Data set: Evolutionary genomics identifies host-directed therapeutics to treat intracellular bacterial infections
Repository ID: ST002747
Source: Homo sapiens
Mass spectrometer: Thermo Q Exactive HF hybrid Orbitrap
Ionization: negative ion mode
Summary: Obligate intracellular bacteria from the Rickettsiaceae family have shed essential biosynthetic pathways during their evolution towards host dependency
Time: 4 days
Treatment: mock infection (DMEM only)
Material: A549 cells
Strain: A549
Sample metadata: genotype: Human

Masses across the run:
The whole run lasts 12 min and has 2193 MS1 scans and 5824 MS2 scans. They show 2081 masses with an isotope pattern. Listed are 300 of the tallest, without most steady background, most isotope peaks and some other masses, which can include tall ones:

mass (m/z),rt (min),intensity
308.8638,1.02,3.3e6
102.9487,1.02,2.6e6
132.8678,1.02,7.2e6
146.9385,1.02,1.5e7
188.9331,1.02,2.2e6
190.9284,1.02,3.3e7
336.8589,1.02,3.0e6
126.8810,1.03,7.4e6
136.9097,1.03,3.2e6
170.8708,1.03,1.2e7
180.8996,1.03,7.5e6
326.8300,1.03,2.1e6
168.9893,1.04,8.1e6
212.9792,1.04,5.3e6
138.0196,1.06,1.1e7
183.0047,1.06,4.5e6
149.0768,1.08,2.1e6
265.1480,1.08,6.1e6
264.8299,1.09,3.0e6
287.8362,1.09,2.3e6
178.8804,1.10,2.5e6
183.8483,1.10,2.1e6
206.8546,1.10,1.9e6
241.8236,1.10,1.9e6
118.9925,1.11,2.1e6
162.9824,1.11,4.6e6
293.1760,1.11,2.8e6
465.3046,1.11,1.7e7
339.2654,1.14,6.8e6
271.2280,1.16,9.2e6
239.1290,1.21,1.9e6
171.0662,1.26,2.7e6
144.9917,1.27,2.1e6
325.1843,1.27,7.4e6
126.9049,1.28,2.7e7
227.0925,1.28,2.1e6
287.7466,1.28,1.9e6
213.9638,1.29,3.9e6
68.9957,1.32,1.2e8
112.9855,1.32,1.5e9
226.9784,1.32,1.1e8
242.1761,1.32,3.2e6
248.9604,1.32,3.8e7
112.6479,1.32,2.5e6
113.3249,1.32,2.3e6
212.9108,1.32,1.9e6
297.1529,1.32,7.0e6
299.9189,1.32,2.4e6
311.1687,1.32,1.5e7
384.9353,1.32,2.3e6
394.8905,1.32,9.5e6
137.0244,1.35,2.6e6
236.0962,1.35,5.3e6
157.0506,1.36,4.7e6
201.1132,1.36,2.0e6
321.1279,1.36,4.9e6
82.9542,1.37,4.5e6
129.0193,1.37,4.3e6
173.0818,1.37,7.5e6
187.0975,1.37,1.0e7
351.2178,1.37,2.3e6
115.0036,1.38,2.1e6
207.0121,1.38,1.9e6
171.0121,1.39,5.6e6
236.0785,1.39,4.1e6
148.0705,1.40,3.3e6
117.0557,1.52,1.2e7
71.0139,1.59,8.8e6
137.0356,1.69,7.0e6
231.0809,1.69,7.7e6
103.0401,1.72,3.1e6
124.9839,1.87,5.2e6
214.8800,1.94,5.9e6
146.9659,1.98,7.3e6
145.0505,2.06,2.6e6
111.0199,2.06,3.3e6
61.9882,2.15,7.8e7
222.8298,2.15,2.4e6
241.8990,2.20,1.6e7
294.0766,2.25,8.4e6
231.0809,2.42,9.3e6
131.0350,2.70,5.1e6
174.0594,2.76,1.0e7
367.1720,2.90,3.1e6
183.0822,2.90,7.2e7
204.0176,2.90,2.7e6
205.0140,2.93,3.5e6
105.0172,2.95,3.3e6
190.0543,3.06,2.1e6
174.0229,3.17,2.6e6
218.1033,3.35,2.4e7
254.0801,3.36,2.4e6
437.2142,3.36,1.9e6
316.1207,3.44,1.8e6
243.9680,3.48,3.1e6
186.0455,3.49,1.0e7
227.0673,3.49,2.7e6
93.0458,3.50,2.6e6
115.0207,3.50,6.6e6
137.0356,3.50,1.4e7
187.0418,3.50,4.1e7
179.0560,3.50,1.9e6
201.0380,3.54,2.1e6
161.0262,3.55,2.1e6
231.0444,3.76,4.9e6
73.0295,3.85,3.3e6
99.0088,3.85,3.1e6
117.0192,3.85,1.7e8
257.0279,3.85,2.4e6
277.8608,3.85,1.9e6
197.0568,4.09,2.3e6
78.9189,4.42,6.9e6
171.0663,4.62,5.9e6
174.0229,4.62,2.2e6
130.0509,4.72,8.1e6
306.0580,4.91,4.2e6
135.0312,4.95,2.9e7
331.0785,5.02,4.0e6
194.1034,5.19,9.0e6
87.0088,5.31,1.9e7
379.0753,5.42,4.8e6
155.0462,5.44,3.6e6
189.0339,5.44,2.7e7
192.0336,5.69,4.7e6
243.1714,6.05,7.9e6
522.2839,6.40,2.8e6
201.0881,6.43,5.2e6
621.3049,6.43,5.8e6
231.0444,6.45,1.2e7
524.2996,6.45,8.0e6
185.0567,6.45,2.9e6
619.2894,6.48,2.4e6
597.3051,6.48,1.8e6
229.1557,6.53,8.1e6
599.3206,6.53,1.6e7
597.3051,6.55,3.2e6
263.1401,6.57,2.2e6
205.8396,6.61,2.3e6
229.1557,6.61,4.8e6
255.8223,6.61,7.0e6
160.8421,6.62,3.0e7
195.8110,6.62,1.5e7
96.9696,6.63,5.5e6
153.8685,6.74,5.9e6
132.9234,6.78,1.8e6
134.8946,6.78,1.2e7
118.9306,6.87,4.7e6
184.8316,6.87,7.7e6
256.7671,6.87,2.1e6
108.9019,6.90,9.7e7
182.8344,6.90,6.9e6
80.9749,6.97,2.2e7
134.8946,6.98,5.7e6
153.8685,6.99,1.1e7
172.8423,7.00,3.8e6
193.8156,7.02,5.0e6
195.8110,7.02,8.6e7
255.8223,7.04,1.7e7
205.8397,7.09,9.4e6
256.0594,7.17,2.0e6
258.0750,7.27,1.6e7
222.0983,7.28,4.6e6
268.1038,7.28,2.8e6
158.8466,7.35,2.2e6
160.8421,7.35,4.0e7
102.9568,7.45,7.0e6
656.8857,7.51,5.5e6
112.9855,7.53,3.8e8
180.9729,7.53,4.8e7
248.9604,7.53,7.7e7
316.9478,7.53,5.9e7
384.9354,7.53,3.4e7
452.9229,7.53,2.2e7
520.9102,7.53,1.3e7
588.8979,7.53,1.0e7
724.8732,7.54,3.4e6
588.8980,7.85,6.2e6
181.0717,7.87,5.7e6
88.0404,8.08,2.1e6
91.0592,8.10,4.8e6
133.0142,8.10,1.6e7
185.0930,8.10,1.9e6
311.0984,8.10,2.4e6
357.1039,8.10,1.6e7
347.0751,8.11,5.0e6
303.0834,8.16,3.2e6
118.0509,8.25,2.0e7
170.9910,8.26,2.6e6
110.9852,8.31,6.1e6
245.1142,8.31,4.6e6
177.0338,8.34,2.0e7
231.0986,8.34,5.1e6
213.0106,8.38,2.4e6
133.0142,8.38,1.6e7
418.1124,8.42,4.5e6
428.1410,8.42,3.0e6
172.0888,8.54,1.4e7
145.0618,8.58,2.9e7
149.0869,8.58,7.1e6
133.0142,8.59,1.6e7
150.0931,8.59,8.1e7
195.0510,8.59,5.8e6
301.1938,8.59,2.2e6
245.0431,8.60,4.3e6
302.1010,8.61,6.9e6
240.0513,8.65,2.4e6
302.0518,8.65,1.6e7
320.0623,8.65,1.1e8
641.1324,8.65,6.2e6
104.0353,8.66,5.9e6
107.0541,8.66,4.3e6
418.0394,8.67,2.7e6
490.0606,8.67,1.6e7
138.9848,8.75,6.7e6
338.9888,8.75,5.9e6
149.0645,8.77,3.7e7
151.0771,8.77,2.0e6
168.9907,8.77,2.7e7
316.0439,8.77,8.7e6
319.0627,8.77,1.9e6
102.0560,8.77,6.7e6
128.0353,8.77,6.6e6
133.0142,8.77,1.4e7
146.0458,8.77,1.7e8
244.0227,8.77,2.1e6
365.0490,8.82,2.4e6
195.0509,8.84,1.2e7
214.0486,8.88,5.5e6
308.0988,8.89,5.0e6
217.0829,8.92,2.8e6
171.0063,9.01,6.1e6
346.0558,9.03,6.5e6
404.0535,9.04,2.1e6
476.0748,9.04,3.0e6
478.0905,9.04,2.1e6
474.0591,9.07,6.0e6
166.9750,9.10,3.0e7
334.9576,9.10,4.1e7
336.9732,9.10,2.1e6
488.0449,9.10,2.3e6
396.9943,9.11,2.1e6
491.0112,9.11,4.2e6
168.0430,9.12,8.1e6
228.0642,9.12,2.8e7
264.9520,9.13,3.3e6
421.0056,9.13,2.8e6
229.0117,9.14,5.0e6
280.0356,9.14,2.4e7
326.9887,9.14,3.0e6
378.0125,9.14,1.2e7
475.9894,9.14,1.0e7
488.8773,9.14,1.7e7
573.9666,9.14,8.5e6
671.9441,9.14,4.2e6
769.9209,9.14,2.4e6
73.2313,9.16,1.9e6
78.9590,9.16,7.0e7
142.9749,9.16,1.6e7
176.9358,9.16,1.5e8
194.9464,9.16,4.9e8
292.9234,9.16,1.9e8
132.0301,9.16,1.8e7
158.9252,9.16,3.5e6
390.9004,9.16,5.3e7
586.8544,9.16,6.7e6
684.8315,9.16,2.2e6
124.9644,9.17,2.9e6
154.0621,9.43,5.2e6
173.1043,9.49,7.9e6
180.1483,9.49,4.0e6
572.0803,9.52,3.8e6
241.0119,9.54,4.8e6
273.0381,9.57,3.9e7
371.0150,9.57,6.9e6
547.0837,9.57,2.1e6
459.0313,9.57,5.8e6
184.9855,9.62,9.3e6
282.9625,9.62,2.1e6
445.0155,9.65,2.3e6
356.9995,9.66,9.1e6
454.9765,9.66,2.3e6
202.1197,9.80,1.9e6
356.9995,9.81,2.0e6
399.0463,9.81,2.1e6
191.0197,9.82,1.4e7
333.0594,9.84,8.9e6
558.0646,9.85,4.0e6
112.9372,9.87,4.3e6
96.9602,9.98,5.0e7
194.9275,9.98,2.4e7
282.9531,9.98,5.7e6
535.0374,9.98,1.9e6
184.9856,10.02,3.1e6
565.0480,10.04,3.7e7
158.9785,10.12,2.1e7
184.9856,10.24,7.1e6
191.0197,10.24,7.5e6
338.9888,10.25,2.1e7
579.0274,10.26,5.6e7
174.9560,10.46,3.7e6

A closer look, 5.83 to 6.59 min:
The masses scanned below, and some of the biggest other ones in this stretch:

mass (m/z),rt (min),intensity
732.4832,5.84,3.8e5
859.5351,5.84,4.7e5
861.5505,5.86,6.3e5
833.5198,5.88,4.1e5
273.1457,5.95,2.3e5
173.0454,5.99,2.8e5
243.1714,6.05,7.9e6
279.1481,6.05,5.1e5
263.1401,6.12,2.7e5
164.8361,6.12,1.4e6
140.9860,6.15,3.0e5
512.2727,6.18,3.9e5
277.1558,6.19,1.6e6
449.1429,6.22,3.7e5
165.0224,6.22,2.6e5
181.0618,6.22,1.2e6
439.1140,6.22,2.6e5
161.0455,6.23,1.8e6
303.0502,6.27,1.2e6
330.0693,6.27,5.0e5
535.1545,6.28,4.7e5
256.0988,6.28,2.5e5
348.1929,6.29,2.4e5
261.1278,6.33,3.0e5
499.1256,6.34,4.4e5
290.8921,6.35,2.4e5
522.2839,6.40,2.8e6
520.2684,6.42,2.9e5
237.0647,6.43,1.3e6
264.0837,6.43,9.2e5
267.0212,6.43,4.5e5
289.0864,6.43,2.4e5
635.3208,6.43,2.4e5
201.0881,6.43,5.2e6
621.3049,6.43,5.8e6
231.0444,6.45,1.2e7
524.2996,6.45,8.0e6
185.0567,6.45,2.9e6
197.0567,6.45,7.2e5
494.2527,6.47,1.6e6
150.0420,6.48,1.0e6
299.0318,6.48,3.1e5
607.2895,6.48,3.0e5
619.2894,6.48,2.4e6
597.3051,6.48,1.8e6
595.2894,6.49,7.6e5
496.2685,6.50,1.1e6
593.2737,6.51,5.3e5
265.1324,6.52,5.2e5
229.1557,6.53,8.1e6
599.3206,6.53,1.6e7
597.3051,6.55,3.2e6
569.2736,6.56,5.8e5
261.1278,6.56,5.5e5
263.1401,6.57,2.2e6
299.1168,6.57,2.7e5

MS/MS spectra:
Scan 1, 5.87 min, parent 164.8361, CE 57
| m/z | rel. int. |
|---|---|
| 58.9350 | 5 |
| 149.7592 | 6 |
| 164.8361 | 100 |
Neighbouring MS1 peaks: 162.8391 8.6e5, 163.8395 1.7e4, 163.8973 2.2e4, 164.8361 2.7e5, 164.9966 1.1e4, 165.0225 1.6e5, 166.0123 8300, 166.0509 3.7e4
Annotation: Reads as inorganic or metal-containing ion. A better scan would help confirm this. Estimated probability 0.78.

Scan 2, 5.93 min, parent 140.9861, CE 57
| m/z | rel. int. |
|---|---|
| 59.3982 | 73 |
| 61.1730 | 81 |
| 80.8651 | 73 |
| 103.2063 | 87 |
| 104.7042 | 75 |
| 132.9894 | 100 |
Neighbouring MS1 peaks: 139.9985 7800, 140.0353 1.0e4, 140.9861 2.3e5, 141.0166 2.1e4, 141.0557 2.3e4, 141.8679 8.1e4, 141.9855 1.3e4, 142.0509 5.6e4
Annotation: Tentative composition C2H5O5S-. This ion alone may not settle the call. Much of the strong signal is not assigned to this ion.

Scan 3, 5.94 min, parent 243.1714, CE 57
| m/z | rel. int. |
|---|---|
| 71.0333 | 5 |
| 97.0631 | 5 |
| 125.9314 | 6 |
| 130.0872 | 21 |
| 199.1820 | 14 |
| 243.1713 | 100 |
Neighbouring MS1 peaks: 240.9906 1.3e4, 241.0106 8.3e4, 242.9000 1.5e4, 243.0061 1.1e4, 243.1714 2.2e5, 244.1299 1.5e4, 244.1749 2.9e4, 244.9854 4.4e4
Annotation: Ion C12H23N2O3-, likely [M-H]- of C12H24N2O3; structure open. Estimated probability 0.93.
Candidates for C12H24N2O3 [M-H]-, with the chance of each:
  H-Leu-Ile-OH, CCC(C)C(NC(=O)C(N)CC(C)C)C(=O)O 24%
  Leucylleucine, CC(C)CC(N)C(=O)NC(CC(C)C)C(=O)O 11%
  H-Ile-Leu-OH, CCC(C)C(N)C(=O)NC(CC(C)C)C(=O)O 4%
  not listed 61%
Annotated peaks:
  243.1713 C12H23N2O3- precursor
  199.1820 C11H23N2O- loss of CO2
  130.0872 C6H12NO2- loss of C6H11NO

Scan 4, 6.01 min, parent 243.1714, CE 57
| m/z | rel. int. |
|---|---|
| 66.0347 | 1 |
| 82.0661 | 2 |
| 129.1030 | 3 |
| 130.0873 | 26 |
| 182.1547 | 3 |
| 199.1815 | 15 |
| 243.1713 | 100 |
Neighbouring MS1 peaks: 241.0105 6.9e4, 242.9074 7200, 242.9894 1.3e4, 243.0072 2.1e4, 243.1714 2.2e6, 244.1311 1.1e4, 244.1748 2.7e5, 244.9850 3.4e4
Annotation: The ion is C12H23N2O3-. Estimated probability 1.00.
Annotated peaks:
  243.1713 C12H23N2O3- precursor
  199.1815 C11H23N2O- loss of CO2
  182.1547 C11H20NO- loss of CH3NO2
  130.0873 C6H12NO2- loss of C6H11NO
  129.1030 C6H13N2O- loss of C6H10O2
  82.0661 C5H8N- loss of C7H15NO3
  66.0347 C4H4N- loss of C8H19NO3

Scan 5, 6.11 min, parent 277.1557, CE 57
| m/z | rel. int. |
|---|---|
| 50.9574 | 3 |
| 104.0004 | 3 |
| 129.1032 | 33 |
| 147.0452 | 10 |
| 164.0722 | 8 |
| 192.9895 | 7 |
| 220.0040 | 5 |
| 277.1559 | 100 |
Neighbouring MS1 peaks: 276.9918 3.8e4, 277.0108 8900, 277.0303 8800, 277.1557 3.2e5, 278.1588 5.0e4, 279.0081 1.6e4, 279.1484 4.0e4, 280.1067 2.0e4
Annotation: The ion is C15H21N2O3-. Estimated probability 1.00.
Annotated peaks:
  277.1559 C15H21N2O3- precursor
  164.0722 C9H10NO2- loss of C6H11NO
  147.0452 C9H7O2- loss of C6H14N2O
  129.1032 C6H13N2O- loss of C9H8O2

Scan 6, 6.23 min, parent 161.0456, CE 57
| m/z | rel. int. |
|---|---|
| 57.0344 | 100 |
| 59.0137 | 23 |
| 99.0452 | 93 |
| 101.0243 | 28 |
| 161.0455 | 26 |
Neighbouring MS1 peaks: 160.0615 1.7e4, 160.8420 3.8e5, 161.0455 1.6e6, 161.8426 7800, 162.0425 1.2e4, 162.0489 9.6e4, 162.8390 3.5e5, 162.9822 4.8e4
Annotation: The ion is C6H9O5-. Estimated probability 1.00.
Annotated peaks:
  161.0455 C6H9O5- precursor
  101.0243 C4H5O3- loss of C2H4O2
  99.0452 C5H7O2- loss of CH2O3
  59.0137 C2H3O2- loss of C4H6O3
  57.0344 C3H5O- loss of C3H4O4

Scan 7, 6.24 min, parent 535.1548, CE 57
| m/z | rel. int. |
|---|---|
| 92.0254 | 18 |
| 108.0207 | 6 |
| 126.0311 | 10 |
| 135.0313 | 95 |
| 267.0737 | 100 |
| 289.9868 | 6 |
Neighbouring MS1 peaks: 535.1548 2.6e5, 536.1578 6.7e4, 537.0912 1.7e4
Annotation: The ion is C20H23N8O10-. Estimated probability 0.98. Likely class: Purine nucleosides.
Annotated peaks:
  267.0737 C10H11N4O5-
  135.0313 C5H3N4O-
  126.0311 C4H4N3O2-
  108.0207 C4H2N3O-
  92.0254 C4H2N3-

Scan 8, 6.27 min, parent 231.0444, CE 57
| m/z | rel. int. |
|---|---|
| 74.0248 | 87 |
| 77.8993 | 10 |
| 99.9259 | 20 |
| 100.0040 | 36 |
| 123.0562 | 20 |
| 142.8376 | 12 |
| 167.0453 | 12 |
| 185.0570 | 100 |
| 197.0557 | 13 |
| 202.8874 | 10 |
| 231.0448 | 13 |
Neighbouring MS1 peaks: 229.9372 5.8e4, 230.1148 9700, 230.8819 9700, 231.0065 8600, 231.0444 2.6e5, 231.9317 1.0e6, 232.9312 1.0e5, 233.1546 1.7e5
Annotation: Ion C8H11N2O4S-, likely [M-H]- of C8H12N2O4S; structure open. Estimated probability 0.96.
Annotated peaks:
  231.0448 C8H11N2O4S- precursor
  185.0570 C7H9N2O4- loss of CH2S
  167.0453 C7H7N2O3- loss of CH4OS
  123.0562 C6H7N2O- loss of C2H4O3S
  100.0040 C3H2NO3- loss of C5H9NOS
  74.0248 C2H4NO2- loss of C6H7NO2S

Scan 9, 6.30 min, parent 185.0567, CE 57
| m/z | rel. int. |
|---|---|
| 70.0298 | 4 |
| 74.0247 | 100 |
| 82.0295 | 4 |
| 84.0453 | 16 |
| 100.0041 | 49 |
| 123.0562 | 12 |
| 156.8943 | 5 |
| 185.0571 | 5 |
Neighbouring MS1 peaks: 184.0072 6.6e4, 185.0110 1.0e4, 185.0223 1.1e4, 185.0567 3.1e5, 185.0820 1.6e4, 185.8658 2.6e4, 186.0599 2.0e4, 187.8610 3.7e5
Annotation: Comes out with scan 8, which has this ion among its fragments, so it may be a piece broken off in the ion source. Going by this scan only: The ion is C7H9N2O4-. Possibly formed in the source. Estimated probability 1.00.
Annotated peaks:
  185.0571 C7H9N2O4- precursor
  123.0562 C6H7N2O- loss of CH2O3
  100.0041 C3H2NO3- loss of C4H7NO
  84.0453 C4H6NO- loss of C3H3NO3
  82.0295 C4H4NO- loss of C3H5NO3
  74.0247 C2H4NO2- loss of C5H5NO2
  70.0298 C3H4NO- loss of C4H5NO3

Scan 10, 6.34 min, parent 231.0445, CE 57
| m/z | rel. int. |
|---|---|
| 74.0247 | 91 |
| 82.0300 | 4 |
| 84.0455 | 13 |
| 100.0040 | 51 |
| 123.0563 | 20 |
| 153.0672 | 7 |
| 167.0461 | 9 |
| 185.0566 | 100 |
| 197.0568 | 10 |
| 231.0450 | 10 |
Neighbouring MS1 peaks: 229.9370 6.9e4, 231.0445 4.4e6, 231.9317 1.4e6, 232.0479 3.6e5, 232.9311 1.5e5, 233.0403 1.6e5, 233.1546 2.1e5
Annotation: The ion is C8H11N2O4S-. Estimated probability 0.99.
Annotated peaks:
  231.0450 C8H11N2O4S- precursor
  197.0568 C8H9N2O4- loss of H2S
  185.0566 C7H9N2O4- loss of CH2S
  167.0461 C7H7N2O3- loss of CH4OS
  153.0672 C7H9N2O2- loss of CH2O2S
  123.0563 C6H7N2O- loss of C2H4O3S
  100.0040 C3H2NO3- loss of C5H9NOS
  84.0455 C4H6NO- loss of C4H5NO3S
  82.0300 C4H4NO- loss of C4H7NO3S
  74.0247 C2H4NO2- loss of C6H7NO2S

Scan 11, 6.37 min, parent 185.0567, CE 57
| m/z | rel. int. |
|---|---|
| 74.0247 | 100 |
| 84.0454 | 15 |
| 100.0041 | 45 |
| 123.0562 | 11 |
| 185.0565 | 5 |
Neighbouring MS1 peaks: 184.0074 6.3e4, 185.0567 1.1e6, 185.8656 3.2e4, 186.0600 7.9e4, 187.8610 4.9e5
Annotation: Comes out with scan 8, which has this ion among its fragments, so it may be a piece formed before the scan. Without that clue: The ion is C7H9N2O4-. Possibly formed in the source. Estimated probability 1.00.
Annotated peaks:
  185.0565 C7H9N2O4- precursor
  123.0562 C6H7N2O- loss of CH2O3
  100.0041 C3H2NO3- loss of C4H7NO
  84.0454 C4H6NO- loss of C3H3NO3
  74.0247 C2H4NO2- loss of C5H5NO2

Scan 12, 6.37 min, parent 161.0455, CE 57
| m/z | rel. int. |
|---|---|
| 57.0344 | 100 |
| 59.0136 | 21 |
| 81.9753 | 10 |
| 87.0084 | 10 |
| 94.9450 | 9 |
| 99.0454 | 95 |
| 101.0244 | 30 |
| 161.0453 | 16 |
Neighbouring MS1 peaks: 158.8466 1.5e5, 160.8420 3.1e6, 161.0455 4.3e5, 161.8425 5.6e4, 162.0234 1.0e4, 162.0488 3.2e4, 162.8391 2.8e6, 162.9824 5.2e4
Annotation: The ion is C6H9O5-. Estimated probability 1.00.
Annotated peaks:
  161.0453 C6H9O5- precursor
  101.0244 C4H5O3- loss of C2H4O2
  99.0454 C5H7O2- loss of CH2O3
  87.0084 C3H3O3- loss of C3H6O2
  59.0136 C2H3O2- loss of C4H6O3
  57.0344 C3H5O- loss of C3H4O4

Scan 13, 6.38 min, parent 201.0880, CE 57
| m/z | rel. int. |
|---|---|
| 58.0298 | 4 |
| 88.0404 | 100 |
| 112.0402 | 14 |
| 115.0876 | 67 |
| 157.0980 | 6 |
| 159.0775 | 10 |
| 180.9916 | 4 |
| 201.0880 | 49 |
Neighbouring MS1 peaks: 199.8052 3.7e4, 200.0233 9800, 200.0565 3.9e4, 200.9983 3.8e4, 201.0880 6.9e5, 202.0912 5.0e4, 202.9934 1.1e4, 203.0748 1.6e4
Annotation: The ion is C8H13N2O4-. Estimated probability 0.95.
Annotated peaks:
  201.0880 C8H13N2O4- precursor
  159.0775 C6H11N2O3- loss of C2H2O
  157.0980 C7H13N2O2- loss of CO2
  115.0876 C5H11N2O- loss of C3H2O3
  112.0402 C5H6NO2- loss of C3H7NO2
  88.0404 C3H6NO2- loss of C5H7NO2
  58.0298 C2H4NO- loss of C6H9NO3

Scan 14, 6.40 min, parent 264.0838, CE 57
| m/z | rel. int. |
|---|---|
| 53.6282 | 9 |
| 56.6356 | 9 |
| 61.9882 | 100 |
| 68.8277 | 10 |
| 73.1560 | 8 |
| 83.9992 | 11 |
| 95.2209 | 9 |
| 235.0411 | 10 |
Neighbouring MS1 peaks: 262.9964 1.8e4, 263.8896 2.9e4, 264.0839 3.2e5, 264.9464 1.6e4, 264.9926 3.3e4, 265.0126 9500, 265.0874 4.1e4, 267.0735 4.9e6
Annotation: Appears at about the same time as scan 13, and the two masses fit one molecule, C8H14N2O4, as [M-H]- there and [M+NO3]- here. So this ion is probably C8H14N3O7-.

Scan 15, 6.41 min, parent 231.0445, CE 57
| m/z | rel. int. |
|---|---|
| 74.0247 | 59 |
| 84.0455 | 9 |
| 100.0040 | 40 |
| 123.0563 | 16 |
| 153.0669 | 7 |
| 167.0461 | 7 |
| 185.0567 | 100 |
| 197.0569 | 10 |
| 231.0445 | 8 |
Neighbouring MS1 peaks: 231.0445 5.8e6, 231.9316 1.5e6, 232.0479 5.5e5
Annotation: Ion C8H11N2O4S-, likely [M-H]- of C8H12N2O4S; structure open. Estimated probability 0.98.
Candidates for C8H12N2O4S [M-H]-, with the chance of each:
  2-[(3-acetyl-1,3-thiazolidine-4-carbonyl)amino]acetic acid, CC(=O)N1CSCC1C(=O)NCC(=O)O 34%
  not listed 66%
Annotated peaks:
  231.0445 C8H11N2O4S- precursor
  197.0569 C8H9N2O4- loss of H2S
  185.0567 C7H9N2O4- loss of CH2S
  167.0461 C7H7N2O3- loss of CH4OS
  153.0669 C7H9N2O2- loss of CH2O2S
  123.0563 C6H7N2O- loss of C2H4O3S
  100.0040 C3H2NO3- loss of C5H9NOS
  84.0455 C4H6NO- loss of C4H5NO3S
  74.0247 C2H4NO2- loss of C6H7NO2S

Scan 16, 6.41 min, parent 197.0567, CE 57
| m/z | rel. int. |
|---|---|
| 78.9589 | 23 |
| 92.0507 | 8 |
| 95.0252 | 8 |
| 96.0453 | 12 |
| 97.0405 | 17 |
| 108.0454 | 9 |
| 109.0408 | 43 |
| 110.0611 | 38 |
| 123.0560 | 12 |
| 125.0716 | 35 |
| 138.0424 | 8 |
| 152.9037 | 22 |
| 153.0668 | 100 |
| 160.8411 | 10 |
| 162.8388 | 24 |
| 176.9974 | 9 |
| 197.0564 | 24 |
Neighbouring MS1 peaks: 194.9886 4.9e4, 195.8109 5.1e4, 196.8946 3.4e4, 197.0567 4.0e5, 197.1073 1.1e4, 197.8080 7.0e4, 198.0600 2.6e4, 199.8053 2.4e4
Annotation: Appears at about the same time as scan 10, whose fragments include this mass, so it may be a piece broken off in the ion source. Going by this scan only: Ion C8H9N2O4-, likely [M-H]- of C8H10N2O4; structure open. Estimated probability 0.90.
Candidates for C8H10N2O4 [M-H]-, with the chance of each:
  O=C(O)C1CCC2C(=O)NCC(=O)N12 11%
  Clavaminic acid, NCC=C1OC2CC(=O)N2C1C(=O)O 9%
  2,6-diisocyanatohexanoic acid, O=C=NCCCCC(N=C=O)C(=O)O 8%
  not listed 72%
Annotated peaks:
  197.0564 C8H9N2O4- precursor
  153.0668 C7H9N2O2- loss of CO2
  125.0716 C6H9N2O- loss of C2O3
  123.0560 C6H7N2O- loss of C2H2O3
  110.0611 C6H8NO- loss of C2HNO3
  109.0408 C5H5N2O- loss of C3H4O3
  108.0454 C6H6NO- loss of C2H3NO3
  97.0405 C4H5N2O- loss of C4H4O3
  96.0453 C5H6NO- loss of C3H3NO3
  95.0252 C4H3N2O- loss of C4H6O3
  92.0507 C6H6N- loss of C2H3NO4

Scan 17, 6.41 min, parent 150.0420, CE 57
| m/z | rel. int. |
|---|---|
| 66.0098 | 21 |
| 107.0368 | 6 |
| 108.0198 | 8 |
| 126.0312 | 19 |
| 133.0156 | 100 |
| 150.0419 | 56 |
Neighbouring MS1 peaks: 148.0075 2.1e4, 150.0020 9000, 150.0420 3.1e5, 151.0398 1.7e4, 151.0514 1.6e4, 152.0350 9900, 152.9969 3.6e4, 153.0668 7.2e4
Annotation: C5H5N5O, seen as [M-H]-. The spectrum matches guanine, Nc1nc2nc[nH]c2c(=O)[nH]1 (MSI level 2). Stereochemistry is not determined.
Annotated peaks:
  150.0419 C5H4N5O- precursor
  108.0198 C4H2N3O- loss of CH2N2
  107.0368 C4H3N4- loss of HNCO

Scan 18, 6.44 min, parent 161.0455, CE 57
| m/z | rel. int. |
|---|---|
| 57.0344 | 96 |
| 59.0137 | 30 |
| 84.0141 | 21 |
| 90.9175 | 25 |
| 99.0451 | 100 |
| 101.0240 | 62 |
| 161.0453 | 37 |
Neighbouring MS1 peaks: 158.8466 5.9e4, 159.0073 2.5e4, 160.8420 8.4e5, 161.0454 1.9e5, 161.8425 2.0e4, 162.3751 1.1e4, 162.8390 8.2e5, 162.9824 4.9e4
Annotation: The ion is C6H9O5-. Estimated probability 1.00.
Annotated peaks:
  161.0453 C6H9O5- precursor
  101.0240 C4H5O3- loss of C2H4O2
  99.0451 C5H7O2- loss of CH2O3
  59.0137 C2H3O2- loss of C4H6O3
  57.0344 C3H5O- loss of C3H4O4

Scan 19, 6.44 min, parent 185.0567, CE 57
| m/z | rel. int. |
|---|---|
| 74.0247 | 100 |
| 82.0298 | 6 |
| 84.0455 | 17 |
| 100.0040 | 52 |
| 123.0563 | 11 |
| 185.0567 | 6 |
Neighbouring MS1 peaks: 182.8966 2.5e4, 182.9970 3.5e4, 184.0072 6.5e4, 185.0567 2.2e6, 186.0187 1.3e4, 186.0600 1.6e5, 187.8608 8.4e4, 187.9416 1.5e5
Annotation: Appears at about the same time as scan 8, whose fragments include this mass, so it may be a piece broken off in the ion source. Without that clue: The ion is C7H9N2O4-. Possibly formed in the source. Estimated probability 1.00.
Annotated peaks:
  185.0567 C7H9N2O4- precursor
  123.0563 C6H7N2O- loss of CH2O3
  100.0040 C3H2NO3- loss of C4H7NO
  84.0455 C4H6NO- loss of C3H3NO3
  82.0298 C4H4NO- loss of C3H5NO3
  74.0247 C2H4NO2- loss of C5H5NO2

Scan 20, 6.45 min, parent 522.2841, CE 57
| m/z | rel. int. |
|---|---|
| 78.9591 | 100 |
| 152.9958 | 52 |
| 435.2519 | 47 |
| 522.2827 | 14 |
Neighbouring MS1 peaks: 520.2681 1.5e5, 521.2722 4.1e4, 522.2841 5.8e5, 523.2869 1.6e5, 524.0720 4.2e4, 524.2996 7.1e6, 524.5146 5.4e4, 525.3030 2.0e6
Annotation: [M-H]- of C24H46NO9P. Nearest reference: LPS 18:1; the fit is partial. Double-bond position and branching are not determined.
Annotated peaks:
  522.2827 C24H45NO9P- precursor
  435.2519 C21H40O7P- loss of C3H5NO2
  152.9958 C3H6O5P-
  78.9591 O3P-

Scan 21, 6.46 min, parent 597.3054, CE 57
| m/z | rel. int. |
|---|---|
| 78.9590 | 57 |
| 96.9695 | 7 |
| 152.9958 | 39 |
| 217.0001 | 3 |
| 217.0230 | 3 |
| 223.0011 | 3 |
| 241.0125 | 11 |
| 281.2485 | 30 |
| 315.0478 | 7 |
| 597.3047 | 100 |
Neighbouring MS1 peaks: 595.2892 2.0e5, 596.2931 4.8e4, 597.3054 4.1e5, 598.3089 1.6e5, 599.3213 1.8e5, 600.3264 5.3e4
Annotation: lysophosphatidylinositol; LPI 18:1; C27H51O12P; [M-H]-. The chain is known only by its carbons and double bonds.
Annotated peaks:
  597.3047 C27H50O12P- precursor
  315.0478 C9H16O10P-
  281.2485 C18H33O2-
  241.0125 C6H10O8P-
  223.0011 C6H8O7P-
  152.9958 C3H6O5P-
  96.9695 H2O4P-
  78.9590 O3P-

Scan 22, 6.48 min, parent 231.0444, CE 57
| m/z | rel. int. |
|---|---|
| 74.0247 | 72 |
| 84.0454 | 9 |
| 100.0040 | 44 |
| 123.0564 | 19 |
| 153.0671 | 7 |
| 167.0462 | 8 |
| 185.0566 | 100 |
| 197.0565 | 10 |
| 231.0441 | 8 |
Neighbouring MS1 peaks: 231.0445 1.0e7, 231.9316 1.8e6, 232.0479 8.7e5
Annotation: Ion C8H11N2O4S-, likely [M-H]- of C8H12N2O4S; structure open. Estimated probability 0.98.
Candidates for C8H12N2O4S [M-H]-, with the chance of each:
  2-[(3-acetyl-1,3-thiazolidine-4-carbonyl)amino]acetic acid, CC(=O)N1CSCC1C(=O)NCC(=O)O 34%
  not listed 66%
Annotated peaks:
  231.0441 C8H11N2O4S- precursor
  197.0565 C8H9N2O4- loss of H2S
  185.0566 C7H9N2O4- loss of CH2S
  167.0462 C7H7N2O3- loss of CH4OS
  153.0671 C7H9N2O2- loss of CH2O2S
  123.0564 C6H7N2O- loss of C2H4O3S
  100.0040 C3H2NO3- loss of C5H9NOS
  84.0454 C4H6NO- loss of C4H5NO3S
  74.0247 C2H4NO2- loss of C6H7NO2S

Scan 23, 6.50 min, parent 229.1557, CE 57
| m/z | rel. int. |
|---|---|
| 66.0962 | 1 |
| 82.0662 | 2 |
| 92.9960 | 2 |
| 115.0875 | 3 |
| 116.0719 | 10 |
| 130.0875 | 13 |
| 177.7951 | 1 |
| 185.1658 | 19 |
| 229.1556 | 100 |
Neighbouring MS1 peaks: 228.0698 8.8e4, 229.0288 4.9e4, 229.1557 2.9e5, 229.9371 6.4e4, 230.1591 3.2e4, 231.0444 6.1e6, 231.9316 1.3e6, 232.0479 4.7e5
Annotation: The ion is C11H21N2O3-. Estimated probability 1.00. Likely class: Carboxylic acids and derivatives.
Annotated peaks:
  229.1556 C11H21N2O3- precursor
  185.1658 C10H21N2O- loss of CO2
  130.0875 C6H12NO2- loss of C5H9NO
  116.0719 C5H10NO2- loss of C6H11NO
  115.0875 C5H11N2O- loss of C6H10O2
  82.0662 C5H8N- loss of C6H13NO3

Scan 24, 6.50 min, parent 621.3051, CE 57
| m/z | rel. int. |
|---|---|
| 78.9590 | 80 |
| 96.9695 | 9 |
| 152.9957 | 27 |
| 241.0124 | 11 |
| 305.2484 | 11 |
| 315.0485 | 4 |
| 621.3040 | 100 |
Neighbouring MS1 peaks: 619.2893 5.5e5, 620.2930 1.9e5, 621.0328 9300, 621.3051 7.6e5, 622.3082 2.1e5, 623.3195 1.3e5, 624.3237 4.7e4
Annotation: Fragments are those of a lysophosphatidylinositol. Mass fits LPI 20:3, C29H51O12P, as [M-H]-. The chain is known only by its carbons and double bonds.
Annotated peaks:
  621.3040 C29H50O12P- precursor
  315.0485 C9H16O10P-
  305.2484 C20H33O2-
  241.0124 C6H10O8P-
  152.9957 C3H6O5P-
  96.9695 H2O4P-
  78.9590 O3P-

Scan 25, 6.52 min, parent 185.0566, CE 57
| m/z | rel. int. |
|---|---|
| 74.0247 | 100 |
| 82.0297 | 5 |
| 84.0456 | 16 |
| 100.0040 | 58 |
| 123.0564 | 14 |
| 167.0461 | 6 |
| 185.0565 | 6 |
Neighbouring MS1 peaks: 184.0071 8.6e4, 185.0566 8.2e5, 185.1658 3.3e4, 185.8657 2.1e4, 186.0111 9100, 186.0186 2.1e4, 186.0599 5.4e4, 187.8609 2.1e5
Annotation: This mass peaks at the same time as that of scan 8, whose fragments include this mass, so it may be a piece broken off in the ion source. Without that clue: The ion is C7H9N2O4-. Possibly formed in the source. Estimated probability 1.00.
Annotated peaks:
  185.0565 C7H9N2O4- precursor
  167.0461 C7H7N2O3- loss of H2O
  123.0564 C6H7N2O- loss of CH2O3
  100.0040 C3H2NO3- loss of C4H7NO
  84.0456 C4H6NO- loss of C3H3NO3
  82.0297 C4H4NO- loss of C3H5NO3
  74.0247 C2H4NO2- loss of C5H5NO2

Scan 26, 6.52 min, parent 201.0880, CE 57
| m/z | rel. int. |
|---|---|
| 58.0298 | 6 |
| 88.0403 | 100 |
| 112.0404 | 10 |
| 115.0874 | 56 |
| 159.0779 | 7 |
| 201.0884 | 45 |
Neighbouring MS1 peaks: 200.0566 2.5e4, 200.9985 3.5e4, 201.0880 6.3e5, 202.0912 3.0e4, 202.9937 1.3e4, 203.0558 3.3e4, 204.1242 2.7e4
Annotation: The ion is C8H13N2O4-. Estimated probability 0.95.
Annotated peaks:
  201.0884 C8H13N2O4- precursor
  159.0779 C6H11N2O3- loss of C2H2O
  115.0874 C5H11N2O- loss of C3H2O3
  112.0404 C5H6NO2- loss of C3H7NO2
  88.0403 C3H6NO2- loss of C5H7NO2
  58.0298 C2H4NO- loss of C6H9NO3

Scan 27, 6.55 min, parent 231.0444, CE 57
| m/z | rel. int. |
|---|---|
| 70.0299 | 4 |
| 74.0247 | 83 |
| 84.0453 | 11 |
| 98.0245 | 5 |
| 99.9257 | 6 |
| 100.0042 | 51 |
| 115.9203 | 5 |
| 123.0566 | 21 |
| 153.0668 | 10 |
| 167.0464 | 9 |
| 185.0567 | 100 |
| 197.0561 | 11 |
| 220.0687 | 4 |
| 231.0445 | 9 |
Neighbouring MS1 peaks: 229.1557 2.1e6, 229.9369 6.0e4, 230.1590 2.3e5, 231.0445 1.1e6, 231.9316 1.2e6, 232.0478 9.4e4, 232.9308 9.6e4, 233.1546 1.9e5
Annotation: Ion C8H11N2O4S-, likely [M-H]- of C8H12N2O4S; structure open. Estimated probability 0.97. Likely class: Carboxylic acids and derivatives.
Annotated peaks:
  231.0445 C8H11N2O4S- precursor
  197.0561 C8H9N2O4- loss of H2S
  185.0567 C7H9N2O4- loss of CH2S
  167.0464 C7H7N2O3- loss of CH4OS
  153.0668 C7H9N2O2- loss of CH2O2S
  123.0566 C6H7N2O- loss of C2H4O3S
  100.0042 C3H2NO3- loss of C5H9NOS
  98.0245 C4H4NO2- loss of C4H7NO2S
  84.0453 C4H6NO- loss of C4H5NO3S
  74.0247 C2H4NO2- loss of C6H7NO2S
  70.0299 C3H4NO- loss of C5H7NO3S

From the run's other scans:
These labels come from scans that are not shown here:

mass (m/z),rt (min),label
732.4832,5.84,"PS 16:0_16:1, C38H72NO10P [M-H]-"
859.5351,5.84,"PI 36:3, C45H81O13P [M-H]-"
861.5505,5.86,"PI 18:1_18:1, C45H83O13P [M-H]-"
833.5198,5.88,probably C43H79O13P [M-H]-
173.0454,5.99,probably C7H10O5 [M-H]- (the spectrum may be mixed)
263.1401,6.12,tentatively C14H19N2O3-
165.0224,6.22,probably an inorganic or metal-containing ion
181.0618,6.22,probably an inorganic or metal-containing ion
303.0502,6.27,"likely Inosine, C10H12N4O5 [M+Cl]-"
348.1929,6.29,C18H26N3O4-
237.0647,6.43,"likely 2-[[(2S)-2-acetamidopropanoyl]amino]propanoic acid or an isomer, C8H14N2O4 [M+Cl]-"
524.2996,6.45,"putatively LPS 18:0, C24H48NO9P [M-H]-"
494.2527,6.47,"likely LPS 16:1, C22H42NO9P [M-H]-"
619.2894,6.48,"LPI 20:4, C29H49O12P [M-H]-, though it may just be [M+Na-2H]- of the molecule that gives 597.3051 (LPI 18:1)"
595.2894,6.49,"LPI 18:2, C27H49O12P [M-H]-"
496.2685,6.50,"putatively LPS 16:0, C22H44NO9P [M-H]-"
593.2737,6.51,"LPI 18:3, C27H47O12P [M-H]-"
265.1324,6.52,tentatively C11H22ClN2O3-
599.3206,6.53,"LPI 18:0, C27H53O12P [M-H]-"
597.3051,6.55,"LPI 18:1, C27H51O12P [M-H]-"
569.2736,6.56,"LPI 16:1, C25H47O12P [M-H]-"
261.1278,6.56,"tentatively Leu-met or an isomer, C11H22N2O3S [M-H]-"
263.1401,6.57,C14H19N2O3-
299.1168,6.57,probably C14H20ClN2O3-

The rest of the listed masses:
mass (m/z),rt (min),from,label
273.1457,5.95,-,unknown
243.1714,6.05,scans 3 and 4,probably C12H24N2O3 [M-H]-
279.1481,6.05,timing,probably [M+Cl]- of the molecule that gives 243.1714 (C12H24N2O3)
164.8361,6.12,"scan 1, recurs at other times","probably an inorganic or metal-containing ion (perhaps background, or a peak's tail)"
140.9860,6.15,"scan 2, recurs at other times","tentatively C2H5O5S- (the spectrum may be mixed) (perhaps background, or a peak's tail)"
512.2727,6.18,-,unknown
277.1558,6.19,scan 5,C15H21N2O3-
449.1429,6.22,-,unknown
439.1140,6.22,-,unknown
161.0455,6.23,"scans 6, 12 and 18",C6H9O5-
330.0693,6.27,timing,probably [M+NO3]- of the molecule that gives 303.0502 (likely Inosine)
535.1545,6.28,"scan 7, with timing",probably [2M-H]- of the molecule that gives 303.0502 (likely Inosine)
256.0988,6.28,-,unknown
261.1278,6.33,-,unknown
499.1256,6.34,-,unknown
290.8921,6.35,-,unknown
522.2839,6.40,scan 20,"tentatively LPS 18:1 or an isomer, C24H46NO9P [M-H]-"
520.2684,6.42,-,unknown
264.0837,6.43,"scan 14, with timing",probably [M+NO3]- of the molecule that gives 237.0647 (C8H14N2O4)
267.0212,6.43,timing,probably [M+Cl]- of the molecule that gives 231.0444 (C8H12N2O4S)
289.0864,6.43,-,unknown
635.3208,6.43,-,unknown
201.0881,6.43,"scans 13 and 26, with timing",probably [M-H]- of the molecule that gives 237.0647 (C8H14N2O4)
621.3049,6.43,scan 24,"LPI 20:3, C29H51O12P [M-H]-"
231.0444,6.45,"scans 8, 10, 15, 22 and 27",probably C8H12N2O4S [M-H]-
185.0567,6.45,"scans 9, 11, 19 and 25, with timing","C7H9N2O4-, probably an in-source fragment of the molecule that gives 231.0444 (C8H12N2O4S)"
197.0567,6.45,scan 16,probably C8H10N2O4 [M-H]-
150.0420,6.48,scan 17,"putatively guanine, C5H5N5O [M-H]-"
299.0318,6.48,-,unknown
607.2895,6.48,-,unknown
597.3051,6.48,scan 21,"LPI 18:1, C27H51O12P [M-H]-"
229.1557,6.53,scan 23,C11H21N2O3-

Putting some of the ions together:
- At 6.05 min, 2 masses probably come from one molecule, C12H24N2O3: 243.1714 [M-H]- and 279.1481 [M+Cl]-.
- At 6.27 min, 3 masses probably come from one molecule, likely Inosine (C10H12N4O5): 303.0502 [M+Cl]-, 330.0693 [M+NO3]- and 535.1545 [2M-H]-.
- At 6.43 min, 3 masses probably come from one molecule, likely 2-[[(2S)-2-acetamidopropanoyl]amino]propanoic acid or an isomer (C8H14N2O4): 237.0647 [M+Cl]-, 201.0881 [M-H]- and 264.0837 [M+NO3]-.
- At 6.45 min, 3 masses probably come from one molecule, C8H12N2O4S: 231.0444 [M-H]-, 267.0212 [M+Cl]- and 185.0567 fragment.